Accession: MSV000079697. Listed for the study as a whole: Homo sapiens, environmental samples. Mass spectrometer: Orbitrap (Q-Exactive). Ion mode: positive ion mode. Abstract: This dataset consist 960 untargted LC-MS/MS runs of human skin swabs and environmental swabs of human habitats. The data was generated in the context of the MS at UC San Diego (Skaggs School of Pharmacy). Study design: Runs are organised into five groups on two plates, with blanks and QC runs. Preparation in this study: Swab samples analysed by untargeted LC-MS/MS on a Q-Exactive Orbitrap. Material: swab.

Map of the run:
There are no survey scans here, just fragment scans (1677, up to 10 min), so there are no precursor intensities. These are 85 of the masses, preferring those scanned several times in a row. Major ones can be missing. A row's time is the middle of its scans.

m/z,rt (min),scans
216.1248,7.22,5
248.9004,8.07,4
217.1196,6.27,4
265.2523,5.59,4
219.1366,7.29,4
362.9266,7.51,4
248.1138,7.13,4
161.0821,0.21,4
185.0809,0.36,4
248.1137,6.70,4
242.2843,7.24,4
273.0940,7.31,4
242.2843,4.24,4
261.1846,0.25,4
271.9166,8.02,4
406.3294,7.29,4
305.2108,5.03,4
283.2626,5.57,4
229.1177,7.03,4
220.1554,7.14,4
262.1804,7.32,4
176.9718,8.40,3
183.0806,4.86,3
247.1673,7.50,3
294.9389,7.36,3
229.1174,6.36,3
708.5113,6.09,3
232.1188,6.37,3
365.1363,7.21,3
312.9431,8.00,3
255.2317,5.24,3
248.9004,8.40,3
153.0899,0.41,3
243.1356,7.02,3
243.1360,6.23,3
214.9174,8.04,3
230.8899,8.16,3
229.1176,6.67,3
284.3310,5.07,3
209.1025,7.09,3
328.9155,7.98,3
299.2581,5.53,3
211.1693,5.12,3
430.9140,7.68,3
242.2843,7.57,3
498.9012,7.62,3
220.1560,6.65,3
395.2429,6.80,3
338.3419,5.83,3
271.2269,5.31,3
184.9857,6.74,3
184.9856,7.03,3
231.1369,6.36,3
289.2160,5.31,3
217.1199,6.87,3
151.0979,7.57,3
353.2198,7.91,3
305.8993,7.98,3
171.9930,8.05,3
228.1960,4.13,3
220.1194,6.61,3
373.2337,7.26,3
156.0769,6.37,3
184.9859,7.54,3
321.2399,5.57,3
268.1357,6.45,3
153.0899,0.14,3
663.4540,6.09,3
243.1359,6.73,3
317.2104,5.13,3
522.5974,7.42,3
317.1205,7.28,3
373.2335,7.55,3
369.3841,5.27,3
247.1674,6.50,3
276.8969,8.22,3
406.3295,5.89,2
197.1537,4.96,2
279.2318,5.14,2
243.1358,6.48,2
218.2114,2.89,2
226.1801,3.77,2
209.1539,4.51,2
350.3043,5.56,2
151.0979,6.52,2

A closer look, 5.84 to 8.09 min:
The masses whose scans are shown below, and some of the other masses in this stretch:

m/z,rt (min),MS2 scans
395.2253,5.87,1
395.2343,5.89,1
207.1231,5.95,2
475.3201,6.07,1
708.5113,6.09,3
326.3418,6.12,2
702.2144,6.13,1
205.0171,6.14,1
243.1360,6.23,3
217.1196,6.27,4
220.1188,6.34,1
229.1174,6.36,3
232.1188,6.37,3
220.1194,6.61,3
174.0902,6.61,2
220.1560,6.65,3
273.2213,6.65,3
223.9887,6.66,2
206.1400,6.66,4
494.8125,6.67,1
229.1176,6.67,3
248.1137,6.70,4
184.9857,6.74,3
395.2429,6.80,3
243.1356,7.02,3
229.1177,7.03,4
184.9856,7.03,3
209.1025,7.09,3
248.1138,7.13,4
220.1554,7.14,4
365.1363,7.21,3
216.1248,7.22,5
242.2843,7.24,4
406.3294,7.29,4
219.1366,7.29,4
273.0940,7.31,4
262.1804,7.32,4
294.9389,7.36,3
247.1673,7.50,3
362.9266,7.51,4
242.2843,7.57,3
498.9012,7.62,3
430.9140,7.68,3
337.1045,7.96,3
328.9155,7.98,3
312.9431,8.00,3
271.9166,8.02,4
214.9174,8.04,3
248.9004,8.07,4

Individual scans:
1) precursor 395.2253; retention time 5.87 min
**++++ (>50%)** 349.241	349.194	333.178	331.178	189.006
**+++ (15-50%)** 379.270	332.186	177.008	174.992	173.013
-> Likely calcium adduct ion: CaC16H39N2O4S+. (p = 0.64)

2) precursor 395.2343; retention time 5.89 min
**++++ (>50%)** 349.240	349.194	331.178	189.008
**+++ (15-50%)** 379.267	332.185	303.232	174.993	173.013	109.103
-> Neutral losses: C2H6O to 349.194.

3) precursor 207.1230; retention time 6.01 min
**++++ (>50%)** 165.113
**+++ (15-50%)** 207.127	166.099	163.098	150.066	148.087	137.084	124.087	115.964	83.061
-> Ion formula probably C10H15N4O+. The call may need more than this one scan. (p = 0.65).
Annotated peaks:
- 207.127: C10H15N4O+ precursor
- 166.099: C8H12N3O+ (loss of C2H3N)
- 165.113: C8H13N4+ (loss of C2H2O)
- 163.098: C8H11N4+ (loss of C2H4O)
- 150.066: C7H8N3O+ (loss of C3H7N)
- 148.087: C8H10N3+ (loss of C2H5NO)
- 137.084: C8H11NO+•
- 124.087: C6H10N3+ (loss of C4H5NO)
- 83.061: C4H7N2+ (loss of C6H8N2O)

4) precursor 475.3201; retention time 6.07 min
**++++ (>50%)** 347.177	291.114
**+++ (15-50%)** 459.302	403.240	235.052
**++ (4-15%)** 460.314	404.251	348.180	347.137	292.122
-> Candidate ion formulas, none certain: C24H47N2O5S+ 0.22.

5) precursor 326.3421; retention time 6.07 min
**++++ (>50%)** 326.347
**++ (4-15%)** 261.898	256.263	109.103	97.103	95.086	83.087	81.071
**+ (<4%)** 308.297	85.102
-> By mass alone: 95.086 C7H11+.

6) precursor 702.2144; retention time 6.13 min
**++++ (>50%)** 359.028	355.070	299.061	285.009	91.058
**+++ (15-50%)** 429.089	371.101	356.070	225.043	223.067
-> Reads as siloxane background ion. (p = 0.95)

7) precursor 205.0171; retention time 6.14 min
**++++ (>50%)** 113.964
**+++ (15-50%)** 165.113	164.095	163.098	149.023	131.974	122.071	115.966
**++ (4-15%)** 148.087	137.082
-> Likely iron adduct ion: FeC7H9N4+. This scan alone may not settle the call. (p = 0.75)

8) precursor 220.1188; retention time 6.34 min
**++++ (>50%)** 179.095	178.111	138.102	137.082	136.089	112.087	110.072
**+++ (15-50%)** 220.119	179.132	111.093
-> Ion formula probably C10H14N5O+. (p = 0.69).
Annotated peaks:
- 220.119: C10H14N5O+ precursor
- 138.102: C7H12N3+ (loss of C3H2N2O)
- 137.082: C6H9N4+ (loss of C4H5NO)
- 112.087: C5H10N3+ (loss of C5H4N2O)
- 110.072: C5H8N3+ (loss of C5H6N2O)

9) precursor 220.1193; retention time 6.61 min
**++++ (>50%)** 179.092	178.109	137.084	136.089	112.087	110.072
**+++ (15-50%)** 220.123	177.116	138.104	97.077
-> Ion formula probably C10H14N5O+. (p = 0.69).
Annotated peaks:
- 220.123: C10H14N5O+ precursor
- 178.109: C8H12N5+ (loss of C2H2O)
- 137.084: C8H11NO+•
- 112.087: C5H10N3+ (loss of C5H4N2O)
- 110.072: C5H8N3+ (loss of C5H6N2O)

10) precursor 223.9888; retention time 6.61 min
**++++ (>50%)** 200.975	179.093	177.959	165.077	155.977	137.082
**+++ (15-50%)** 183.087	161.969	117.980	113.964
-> Reads as inorganic or metal-containing ion. This scan alone may not settle the call. (p = 0.78)

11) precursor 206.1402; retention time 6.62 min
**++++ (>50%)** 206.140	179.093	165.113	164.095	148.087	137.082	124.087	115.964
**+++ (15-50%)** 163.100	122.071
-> Ion formula probably C10H16N5+. (p = 0.68).
Annotated peaks:
- 206.140: C10H16N5+ precursor
- 165.113: C8H13N4+ (loss of C2H3N)
- 148.087: C8H10N3+ (loss of C2H6N2)
- 137.082: C6H9N4+ (loss of C4H7N)
- 124.087: C6H10N3+ (loss of C4H6N2)
- 122.071: C6H8N3+ (loss of C4H8N2)

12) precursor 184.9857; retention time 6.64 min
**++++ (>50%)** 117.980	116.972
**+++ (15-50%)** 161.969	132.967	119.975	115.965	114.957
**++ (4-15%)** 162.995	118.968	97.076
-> Reads as inorganic or metal-containing ion. (p = 0.80)

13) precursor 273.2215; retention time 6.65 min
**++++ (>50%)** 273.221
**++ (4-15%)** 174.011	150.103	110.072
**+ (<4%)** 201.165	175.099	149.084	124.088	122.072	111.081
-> Ion formula probably C19H29O+. This scan alone may not settle the call.

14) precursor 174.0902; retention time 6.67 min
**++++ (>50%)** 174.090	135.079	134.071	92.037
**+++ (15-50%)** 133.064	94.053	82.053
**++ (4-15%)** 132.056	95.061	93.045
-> By mass alone: 134.071 C7H8N3+, 132.056 C7H6N3+.

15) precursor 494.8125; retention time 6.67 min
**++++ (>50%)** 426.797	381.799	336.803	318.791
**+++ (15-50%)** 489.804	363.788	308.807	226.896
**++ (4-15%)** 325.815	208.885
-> Reads as inorganic or metal-containing ion. (p = 0.80)

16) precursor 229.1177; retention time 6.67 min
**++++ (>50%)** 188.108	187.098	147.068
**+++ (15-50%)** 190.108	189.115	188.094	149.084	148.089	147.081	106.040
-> By mass alone: 106.040 C5H4N3+.

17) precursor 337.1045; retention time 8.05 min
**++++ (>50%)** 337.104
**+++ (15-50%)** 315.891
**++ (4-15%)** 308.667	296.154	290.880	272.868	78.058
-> The ion is C18H18NaO5+. Another ion of the same compound would help confirm this.

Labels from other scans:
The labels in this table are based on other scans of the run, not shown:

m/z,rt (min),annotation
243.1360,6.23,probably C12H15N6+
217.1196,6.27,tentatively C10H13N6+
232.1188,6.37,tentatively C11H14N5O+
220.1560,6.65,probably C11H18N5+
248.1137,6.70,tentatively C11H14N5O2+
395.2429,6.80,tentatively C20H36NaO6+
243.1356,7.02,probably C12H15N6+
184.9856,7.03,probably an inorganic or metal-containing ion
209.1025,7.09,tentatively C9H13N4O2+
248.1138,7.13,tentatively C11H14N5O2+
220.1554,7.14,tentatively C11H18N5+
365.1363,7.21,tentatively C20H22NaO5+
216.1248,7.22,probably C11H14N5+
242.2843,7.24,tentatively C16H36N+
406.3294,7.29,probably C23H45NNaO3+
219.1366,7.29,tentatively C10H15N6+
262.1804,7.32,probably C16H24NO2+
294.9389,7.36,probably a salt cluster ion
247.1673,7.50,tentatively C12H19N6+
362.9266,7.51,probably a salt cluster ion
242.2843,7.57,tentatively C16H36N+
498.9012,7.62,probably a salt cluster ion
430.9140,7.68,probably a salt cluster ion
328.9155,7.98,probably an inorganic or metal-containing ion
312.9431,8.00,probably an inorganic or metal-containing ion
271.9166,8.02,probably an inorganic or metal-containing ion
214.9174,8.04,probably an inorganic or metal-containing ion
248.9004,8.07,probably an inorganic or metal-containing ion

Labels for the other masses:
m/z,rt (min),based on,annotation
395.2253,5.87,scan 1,probably a calcium adduct ion
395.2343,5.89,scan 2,unlabelled
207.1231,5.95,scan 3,tentatively C10H15N4O+
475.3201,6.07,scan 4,unlabelled
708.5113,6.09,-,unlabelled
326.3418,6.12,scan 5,unlabelled
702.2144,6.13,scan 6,probably a siloxane background ion
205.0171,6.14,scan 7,probably an iron adduct ion
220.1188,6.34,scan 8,tentatively C10H14N5O+
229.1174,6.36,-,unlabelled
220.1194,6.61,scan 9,tentatively C10H14N5O+
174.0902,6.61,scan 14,unlabelled
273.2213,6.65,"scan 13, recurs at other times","tentatively C19H29O+ (perhaps background, or a peak's tail)"
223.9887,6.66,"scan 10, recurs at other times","probably an inorganic or metal-containing ion (perhaps background, or a peak's tail)"
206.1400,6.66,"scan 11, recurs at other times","tentatively C10H16N5+ (perhaps background, or a peak's tail)"
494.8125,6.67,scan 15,probably an inorganic or metal-containing ion
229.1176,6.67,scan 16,unlabelled
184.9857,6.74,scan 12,probably an inorganic or metal-containing ion
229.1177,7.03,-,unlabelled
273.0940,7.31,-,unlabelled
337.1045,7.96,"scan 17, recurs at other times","probably C18H18NaO5+ (perhaps background, or a peak's tail)"